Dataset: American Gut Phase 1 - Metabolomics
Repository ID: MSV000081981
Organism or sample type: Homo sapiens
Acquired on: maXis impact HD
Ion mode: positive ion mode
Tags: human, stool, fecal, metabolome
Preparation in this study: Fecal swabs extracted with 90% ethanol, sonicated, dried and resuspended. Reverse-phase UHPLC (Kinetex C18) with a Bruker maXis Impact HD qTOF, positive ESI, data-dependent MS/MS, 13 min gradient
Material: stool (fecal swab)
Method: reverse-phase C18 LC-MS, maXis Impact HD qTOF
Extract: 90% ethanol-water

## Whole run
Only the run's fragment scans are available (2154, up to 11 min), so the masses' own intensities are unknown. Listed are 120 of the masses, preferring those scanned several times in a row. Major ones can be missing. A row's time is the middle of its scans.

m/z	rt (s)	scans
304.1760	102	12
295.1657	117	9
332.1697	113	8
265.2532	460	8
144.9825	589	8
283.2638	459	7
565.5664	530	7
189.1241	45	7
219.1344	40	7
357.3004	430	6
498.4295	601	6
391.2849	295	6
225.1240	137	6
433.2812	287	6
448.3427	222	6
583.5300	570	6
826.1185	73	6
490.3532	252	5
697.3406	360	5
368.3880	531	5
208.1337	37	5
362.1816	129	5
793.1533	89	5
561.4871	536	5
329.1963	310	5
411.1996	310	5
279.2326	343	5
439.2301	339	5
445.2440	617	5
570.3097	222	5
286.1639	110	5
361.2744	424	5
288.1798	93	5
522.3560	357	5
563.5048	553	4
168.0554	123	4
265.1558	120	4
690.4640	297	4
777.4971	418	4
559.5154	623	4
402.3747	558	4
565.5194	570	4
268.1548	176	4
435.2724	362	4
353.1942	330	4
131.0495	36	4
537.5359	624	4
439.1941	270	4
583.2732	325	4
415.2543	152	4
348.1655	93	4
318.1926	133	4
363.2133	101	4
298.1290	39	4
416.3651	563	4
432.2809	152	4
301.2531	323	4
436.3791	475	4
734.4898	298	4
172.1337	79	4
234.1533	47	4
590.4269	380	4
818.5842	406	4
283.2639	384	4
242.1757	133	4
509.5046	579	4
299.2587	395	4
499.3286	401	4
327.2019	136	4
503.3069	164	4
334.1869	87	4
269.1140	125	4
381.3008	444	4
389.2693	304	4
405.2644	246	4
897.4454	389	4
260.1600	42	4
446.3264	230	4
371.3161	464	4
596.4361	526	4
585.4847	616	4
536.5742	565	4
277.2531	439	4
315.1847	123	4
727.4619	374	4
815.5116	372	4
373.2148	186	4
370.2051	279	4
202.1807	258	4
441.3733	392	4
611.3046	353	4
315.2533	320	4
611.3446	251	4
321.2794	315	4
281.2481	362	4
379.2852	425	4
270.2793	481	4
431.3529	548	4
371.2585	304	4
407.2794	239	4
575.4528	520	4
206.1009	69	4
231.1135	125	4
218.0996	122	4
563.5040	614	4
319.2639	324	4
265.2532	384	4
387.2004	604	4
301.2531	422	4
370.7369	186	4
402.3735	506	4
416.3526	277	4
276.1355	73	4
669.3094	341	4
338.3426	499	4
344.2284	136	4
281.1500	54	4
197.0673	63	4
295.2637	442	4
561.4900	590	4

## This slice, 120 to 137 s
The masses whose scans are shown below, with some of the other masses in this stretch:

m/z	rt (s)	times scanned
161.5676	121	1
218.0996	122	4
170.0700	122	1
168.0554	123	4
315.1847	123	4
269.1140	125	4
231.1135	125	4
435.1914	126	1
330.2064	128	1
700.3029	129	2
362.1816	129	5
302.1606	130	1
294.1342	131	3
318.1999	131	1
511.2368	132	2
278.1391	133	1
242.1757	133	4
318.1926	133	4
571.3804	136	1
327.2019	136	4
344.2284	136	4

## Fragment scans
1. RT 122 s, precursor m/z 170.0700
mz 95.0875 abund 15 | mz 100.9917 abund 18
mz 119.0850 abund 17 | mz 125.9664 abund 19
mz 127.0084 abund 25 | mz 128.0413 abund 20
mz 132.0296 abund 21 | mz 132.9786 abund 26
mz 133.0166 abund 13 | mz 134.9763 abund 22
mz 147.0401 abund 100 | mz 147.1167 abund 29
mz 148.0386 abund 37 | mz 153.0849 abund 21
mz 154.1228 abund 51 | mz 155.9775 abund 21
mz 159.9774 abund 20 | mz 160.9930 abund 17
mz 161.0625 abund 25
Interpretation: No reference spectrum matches. No formula scored well.

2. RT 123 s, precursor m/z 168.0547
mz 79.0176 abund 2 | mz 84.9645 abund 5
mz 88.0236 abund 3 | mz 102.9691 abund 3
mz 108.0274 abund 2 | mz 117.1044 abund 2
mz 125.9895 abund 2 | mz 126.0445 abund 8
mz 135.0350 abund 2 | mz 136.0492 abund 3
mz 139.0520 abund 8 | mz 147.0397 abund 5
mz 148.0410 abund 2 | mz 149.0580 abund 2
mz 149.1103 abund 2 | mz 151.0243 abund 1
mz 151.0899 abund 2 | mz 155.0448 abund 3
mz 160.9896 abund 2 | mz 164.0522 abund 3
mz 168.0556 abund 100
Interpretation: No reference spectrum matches. No formula scored well. Precursor loses C2H2O to 126.0445.

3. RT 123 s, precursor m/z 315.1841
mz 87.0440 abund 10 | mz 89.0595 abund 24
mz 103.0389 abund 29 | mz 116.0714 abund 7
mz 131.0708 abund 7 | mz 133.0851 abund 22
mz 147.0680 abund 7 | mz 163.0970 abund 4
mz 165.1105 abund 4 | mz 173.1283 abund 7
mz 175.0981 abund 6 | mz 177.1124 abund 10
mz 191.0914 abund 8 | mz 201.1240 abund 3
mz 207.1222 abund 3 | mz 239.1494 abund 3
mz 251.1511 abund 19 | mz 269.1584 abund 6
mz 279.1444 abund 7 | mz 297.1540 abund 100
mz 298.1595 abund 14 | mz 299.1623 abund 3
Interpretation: Probably not a sample metabolite as such: magnesium adduct ion, MgC15H31O3S+. (p = 0.50)

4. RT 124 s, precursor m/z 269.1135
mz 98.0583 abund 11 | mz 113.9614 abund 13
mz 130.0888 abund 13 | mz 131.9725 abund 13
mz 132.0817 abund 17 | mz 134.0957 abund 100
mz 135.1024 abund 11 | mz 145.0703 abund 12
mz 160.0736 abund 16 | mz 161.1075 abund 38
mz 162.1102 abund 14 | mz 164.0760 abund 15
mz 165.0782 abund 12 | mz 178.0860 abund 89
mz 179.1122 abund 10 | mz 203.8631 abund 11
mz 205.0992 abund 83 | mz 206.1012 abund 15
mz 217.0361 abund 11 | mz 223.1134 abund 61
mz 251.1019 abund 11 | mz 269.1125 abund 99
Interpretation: Ion formula probably C12H17N2O5+. This scan alone may not settle the call.

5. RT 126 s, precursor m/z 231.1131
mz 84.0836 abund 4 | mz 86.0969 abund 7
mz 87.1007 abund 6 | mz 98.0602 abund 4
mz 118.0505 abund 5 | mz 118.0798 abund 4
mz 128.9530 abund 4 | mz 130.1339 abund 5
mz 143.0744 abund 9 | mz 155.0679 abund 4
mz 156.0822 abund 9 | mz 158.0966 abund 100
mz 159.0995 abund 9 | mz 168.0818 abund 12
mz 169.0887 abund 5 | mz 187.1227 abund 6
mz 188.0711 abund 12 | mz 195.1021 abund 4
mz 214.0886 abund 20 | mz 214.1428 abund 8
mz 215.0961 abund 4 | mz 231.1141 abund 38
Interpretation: Likely formula C13H14N2O2 ([M+H]+, ion C13H15N2O2+). (p = 0.85).
Peak assignments:
- 231.1141 = C13H15N2O2+ precursor
- 188.0711 = C11H10NO2+ (C2H5N lost)
- 187.1227 = C12H15N2+ (CO2 lost)
- 168.0818 = C12H10N+ (CH5NO2 lost)
- 158.0966 = C11H12N+ (C2H3NO2 lost)
Ranked candidates for C13H14N2O2 [M+H]+:
- 0.22 Tetrahydroharman-3-carboxylic acid, CC1NC(C(=O)O)Cc2c1[nH]c1ccccc21
- 0.78 not listed

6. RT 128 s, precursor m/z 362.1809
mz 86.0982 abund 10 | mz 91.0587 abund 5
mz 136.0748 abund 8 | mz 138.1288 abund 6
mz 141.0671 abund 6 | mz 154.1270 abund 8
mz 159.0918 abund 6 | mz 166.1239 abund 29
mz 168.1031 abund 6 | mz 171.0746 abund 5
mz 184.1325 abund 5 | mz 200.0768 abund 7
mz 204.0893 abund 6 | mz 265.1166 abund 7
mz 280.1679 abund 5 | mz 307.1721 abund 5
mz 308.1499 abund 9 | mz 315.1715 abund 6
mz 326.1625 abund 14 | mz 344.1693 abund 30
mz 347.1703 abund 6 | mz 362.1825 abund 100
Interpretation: Ion formula probably C16H28NO8+. This scan alone may not settle the call.

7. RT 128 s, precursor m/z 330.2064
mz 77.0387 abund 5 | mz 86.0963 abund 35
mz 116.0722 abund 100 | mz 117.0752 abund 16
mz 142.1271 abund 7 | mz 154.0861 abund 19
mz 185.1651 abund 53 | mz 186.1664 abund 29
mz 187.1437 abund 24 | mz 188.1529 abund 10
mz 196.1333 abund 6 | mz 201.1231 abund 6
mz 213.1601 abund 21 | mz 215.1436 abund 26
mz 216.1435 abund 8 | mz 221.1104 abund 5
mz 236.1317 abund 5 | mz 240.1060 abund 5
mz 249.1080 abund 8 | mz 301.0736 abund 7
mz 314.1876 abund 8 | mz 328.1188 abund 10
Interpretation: Likely formula C20H27NO3 ([M+H]+, ion C20H28NO3+). Some main peaks are unassigned, so the spectrum may be mixed.

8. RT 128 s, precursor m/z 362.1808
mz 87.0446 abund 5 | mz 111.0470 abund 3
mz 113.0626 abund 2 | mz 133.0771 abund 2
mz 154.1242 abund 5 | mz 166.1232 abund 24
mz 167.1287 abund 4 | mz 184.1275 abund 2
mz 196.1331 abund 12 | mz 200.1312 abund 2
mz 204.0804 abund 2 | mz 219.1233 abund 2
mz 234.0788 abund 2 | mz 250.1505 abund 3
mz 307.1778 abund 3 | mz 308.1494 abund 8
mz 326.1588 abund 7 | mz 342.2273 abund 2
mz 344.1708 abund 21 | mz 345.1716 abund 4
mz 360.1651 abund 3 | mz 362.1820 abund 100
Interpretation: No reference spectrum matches. Ranked ion formulas (unconfirmed): C16H28NO8+ 0.94. The first would be C16H27NO8 as [M+H]+. If C16H28NO8+: fragments: 344.1708 C16H26NO7+, 308.1494 C16H22NO5+, 219.1233 C10H19O5+, 196.1331 C11H18NO2+, 166.1232 C10H16NO+, 87.0446 C4H7O2+. Precursor loses H2O to 344.1708, 2 H2O to 326.1588, 3 H2O to 308.1494.

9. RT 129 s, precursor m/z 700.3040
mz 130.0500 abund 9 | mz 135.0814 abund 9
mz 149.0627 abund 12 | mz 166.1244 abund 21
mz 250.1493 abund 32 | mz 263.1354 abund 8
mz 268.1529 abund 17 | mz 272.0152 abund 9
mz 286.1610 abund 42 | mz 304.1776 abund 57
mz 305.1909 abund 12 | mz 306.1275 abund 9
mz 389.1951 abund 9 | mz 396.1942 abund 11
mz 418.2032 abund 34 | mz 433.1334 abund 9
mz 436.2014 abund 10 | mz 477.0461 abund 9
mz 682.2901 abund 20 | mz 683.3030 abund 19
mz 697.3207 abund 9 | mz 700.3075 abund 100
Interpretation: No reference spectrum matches. Ranked ion formulas (unconfirmed): C37H45F3N3O5S+ 0.33; C39H46ClF3NO5+ 0.33; C38H46F3NO6P+ 0.33. By mass alone: 130.0500 C5H8NO3+.

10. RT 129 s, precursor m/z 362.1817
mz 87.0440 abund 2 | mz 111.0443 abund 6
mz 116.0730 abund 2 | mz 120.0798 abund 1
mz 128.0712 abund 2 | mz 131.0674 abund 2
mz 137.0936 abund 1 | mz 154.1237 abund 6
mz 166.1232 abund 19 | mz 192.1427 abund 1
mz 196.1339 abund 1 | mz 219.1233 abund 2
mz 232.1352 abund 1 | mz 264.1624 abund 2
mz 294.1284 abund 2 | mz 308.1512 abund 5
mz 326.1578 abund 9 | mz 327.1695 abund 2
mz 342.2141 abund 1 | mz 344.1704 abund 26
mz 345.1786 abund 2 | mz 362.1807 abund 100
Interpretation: Likely formula C16H27NO8 ([M+H]+, ion C16H28NO8+). (p = 0.70).
Peak assignments:
- 362.1807 = C16H28NO8+ precursor
- 344.1704 = C16H26NO7+ (H2O lost)
- 219.1233 = C10H19O5+
- 196.1339 = C11H18NO2+
- 166.1232 = C10H16NO+
- 154.1237 = C9H16NO+
- 128.0712 = C6H10NO2+
- 111.0443 = C6H7O2+
- 87.0440 = C4H7O2+

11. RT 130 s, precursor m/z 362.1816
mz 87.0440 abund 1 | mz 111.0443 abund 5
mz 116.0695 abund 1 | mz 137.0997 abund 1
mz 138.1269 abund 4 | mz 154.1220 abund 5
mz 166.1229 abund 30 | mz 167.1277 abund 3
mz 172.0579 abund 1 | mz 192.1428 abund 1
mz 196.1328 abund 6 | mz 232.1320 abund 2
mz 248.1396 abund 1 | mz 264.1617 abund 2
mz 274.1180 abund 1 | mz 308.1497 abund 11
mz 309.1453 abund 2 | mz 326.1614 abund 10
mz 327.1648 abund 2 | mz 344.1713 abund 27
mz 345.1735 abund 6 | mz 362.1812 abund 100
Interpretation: Likely formula C16H27NO8 ([M+H]+, ion C16H28NO8+). (p = 0.72).
Peak assignments:
- 362.1812 = C16H28NO8+ precursor
- 344.1713 = C16H26NO7+ (H2O lost)
- 326.1614 = C16H24NO6+ (2 H2O lost)
- 308.1497 = C16H22NO5+ (3 H2O lost)
- 196.1328 = C11H18NO2+
- 166.1229 = C10H16NO+
- 154.1220 = C9H16NO+
- 111.0443 = C6H7O2+
- 87.0440 = C4H7O2+

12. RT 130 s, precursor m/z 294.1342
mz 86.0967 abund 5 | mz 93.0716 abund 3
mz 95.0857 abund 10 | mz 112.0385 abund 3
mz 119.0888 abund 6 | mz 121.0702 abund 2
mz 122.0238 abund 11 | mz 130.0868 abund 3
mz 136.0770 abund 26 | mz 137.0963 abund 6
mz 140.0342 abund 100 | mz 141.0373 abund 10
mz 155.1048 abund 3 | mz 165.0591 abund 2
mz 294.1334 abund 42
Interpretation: Likely formula C15H19NO5 ([M+H]+, ion C15H20NO5+). This scan alone may not settle the call. (p = 0.70).
Peak assignments:
- 294.1334 = C15H20NO5+ precursor
- 140.0342 = C6H6NO3+
- 137.0963 = C9H13O+
- 122.0238 = C6H4NO2+
- 95.0857 = C7H11+
- 86.0967 = C5H12N+

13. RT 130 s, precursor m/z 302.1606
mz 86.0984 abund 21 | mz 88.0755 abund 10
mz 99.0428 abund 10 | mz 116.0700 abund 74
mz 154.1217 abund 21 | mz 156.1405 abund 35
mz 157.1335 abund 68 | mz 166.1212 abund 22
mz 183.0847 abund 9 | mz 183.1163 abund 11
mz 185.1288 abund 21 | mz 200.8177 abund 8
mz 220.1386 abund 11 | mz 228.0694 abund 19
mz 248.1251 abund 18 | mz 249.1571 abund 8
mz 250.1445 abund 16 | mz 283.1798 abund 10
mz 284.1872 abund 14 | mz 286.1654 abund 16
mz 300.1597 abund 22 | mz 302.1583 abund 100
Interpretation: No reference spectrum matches. No formula scored well. By mass alone: 157.1335 C8H17N2O+, 88.0755 C4H10NO+.

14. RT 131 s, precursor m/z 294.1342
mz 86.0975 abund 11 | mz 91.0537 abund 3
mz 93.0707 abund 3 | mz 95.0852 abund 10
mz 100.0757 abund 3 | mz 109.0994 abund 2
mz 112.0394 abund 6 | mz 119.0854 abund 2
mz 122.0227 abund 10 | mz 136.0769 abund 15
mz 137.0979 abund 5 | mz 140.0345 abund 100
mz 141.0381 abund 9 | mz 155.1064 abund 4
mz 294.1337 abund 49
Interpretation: Likely formula C15H19NO5 ([M+H]+, ion C15H20NO5+). (p = 0.75).
Peak assignments:
- 294.1337 = C15H20NO5+ precursor
- 140.0345 = C6H6NO3+
- 136.0769 = C8H10NO+
- 112.0394 = C5H6NO2+
- 95.0852 = C7H11+
- 86.0975 = C5H12N+

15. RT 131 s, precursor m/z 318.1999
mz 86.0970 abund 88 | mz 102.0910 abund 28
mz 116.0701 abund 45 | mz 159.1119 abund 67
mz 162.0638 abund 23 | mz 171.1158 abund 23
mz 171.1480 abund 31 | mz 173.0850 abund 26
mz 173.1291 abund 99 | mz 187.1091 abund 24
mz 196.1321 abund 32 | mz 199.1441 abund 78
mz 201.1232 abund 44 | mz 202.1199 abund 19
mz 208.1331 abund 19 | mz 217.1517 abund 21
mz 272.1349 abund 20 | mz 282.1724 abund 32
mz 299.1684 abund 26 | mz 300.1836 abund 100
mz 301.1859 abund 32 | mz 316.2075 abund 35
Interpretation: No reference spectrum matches. No formula scored well. By mass alone: 86.0970 C5H12N+.

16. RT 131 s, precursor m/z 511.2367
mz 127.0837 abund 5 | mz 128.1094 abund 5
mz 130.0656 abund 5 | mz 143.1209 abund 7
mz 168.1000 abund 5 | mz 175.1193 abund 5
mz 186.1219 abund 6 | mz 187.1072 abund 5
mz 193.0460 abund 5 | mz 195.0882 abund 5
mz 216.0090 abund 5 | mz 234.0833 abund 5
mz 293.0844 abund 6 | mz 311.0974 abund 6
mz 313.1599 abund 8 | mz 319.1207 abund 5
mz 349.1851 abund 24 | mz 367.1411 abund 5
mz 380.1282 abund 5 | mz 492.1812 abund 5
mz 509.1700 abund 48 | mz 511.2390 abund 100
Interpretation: Ion formula probably C20H40NaO13+. Another ion of the same compound would help confirm this.

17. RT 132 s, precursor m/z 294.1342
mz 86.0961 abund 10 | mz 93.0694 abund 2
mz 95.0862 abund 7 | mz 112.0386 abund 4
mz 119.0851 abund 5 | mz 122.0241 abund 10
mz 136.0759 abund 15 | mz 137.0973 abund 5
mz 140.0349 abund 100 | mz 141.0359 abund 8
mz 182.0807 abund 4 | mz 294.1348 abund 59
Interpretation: Likely formula C15H19NO5 ([M+H]+, ion C15H20NO5+). (p = 0.75).
Peak assignments:
- 294.1348 = C15H20NO5+ precursor
- 182.0807 = C9H12NO3+
- 140.0349 = C6H6NO3+
- 137.0973 = C9H13O+
- 136.0759 = C8H10NO+
- 122.0241 = C6H4NO2+
- 119.0851 = C9H11+
- 112.0386 = C5H6NO2+
- 95.0862 = C7H11+
- 86.0961 = C5H12N+

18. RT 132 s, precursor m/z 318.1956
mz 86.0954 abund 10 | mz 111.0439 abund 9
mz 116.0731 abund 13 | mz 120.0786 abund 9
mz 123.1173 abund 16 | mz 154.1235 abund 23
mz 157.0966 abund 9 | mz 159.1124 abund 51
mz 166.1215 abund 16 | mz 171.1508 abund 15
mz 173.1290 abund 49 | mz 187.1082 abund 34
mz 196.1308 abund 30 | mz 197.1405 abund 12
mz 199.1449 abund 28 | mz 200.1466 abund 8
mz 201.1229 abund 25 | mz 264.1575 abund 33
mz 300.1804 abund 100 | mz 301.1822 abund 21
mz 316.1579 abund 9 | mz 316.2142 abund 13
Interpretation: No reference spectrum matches. No formula scored well. By mass alone: 173.1290 C8H17N2O2+, 154.1235 C9H16NO+, 123.1173 C9H15+, 111.0439 C6H7O2+.

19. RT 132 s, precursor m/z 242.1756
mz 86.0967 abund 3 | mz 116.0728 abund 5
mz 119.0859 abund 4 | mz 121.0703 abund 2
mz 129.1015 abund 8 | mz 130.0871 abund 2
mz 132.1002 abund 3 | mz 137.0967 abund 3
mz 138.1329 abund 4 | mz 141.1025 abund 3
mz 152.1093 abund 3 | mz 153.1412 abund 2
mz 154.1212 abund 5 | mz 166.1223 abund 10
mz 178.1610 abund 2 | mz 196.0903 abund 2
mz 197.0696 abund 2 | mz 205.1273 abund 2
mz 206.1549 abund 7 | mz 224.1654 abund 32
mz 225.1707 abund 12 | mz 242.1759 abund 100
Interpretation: Ion formula probably C13H24NO3+. (p = 0.83).
Peak assignments:
- 242.1759 = C13H24NO3+ precursor
- 224.1654 = C13H22NO2+ (H2O lost)
- 206.1549 = C13H20NO+ (2 H2O lost)
- 166.1223 = C10H16NO+ (C3H8O2 lost)
- 137.0967 = C9H13O+
- 130.0871 = C6H12NO2+
- 119.0859 = C9H11+
- 86.0967 = C5H12N+

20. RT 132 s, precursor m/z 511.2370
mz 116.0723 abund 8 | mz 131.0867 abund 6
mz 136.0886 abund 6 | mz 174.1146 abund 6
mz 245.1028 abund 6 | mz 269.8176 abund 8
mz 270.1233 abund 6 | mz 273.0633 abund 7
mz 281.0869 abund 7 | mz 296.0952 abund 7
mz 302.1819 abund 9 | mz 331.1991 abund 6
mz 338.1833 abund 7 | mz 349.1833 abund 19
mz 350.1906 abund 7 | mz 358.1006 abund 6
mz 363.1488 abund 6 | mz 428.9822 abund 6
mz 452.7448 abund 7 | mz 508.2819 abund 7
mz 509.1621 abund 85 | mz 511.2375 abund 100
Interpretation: Ion formula probably C20H40NaO13+. Another ion of the same compound would help confirm this.

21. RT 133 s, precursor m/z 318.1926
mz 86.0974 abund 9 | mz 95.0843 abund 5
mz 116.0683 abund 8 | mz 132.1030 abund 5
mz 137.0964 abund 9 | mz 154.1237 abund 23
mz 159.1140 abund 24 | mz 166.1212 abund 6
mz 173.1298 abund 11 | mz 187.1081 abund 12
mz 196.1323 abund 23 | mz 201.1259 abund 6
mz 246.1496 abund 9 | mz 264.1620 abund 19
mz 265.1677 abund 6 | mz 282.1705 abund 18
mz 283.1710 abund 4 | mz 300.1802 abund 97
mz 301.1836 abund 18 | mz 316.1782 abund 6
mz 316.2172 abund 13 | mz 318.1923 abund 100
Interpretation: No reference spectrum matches. No formula scored well. Precursor loses 3 H2O to 264.1620. By mass alone: 137.0964 C9H13O+.

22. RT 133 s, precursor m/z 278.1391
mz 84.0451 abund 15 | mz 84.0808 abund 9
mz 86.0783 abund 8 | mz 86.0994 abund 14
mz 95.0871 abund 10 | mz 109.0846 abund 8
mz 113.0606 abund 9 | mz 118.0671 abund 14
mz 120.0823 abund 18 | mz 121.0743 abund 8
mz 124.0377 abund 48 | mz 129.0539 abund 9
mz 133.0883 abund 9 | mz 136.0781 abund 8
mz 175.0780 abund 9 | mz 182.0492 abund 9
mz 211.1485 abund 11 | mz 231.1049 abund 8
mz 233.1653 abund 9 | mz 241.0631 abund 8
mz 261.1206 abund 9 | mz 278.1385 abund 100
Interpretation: The ion is C15H20NO4+. This scan alone may not settle the call.

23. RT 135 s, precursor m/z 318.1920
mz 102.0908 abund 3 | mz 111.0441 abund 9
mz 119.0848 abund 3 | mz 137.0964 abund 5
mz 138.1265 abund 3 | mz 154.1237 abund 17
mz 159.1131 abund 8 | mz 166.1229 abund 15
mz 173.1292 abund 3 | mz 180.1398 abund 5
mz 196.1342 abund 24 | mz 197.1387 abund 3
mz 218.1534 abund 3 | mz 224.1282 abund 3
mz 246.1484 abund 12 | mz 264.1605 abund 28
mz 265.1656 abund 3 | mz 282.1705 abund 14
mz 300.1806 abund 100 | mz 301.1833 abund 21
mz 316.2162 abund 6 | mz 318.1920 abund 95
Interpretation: Likely formula C15H27NO6 ([M+H]+, ion C15H28NO6+). (p = 0.96).
Peak assignments:
- 318.1920 = C15H28NO6+ precursor
- 300.1806 = C15H26NO5+ (H2O lost)
- 282.1705 = C15H24NO4+ (2 H2O lost)
- 264.1605 = C15H22NO3+ (3 H2O lost)
- 246.1484 = C15H20NO2+
- 196.1342 = C11H18NO2+
- 166.1229 = C10H16NO+
- 154.1237 = C9H16NO+
- 137.0964 = C9H13O+
- 111.0441 = C6H7O2+

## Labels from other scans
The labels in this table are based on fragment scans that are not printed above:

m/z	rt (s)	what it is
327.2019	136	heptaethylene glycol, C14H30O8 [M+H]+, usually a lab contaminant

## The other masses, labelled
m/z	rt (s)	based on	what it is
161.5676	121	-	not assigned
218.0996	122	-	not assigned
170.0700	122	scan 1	not assigned
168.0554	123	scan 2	not assigned
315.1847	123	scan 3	probably a magnesium adduct ion
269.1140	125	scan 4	tentatively C12H17N2O5+
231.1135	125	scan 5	probably C13H14N2O2 [M+H]+
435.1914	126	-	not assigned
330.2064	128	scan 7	probably C20H27NO3 [M+H]+ (the spectrum may be mixed)
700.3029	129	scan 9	not assigned
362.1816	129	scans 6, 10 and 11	probably C16H27NO8 [M+H]+
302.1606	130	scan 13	not assigned
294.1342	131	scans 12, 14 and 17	probably C15H19NO5 [M+H]+
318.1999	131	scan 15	not assigned
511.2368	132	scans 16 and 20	tentatively C20H40NaO13+
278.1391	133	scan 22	probably C15H20NO4+
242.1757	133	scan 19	tentatively C13H24NO3+
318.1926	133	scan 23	probably C15H27NO6 [M+H]+
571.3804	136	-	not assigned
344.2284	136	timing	probably [M+NH4]+ of the molecule that gives 327.2019 (heptaethylene glycol), usually a lab contaminant

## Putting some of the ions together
- At 136 s, 2 masses probably come from one molecule, heptaethylene glycol (C14H30O8), usually a lab contaminant: 327.2019 [M+H]+ and 344.2284 [M+NH4]+.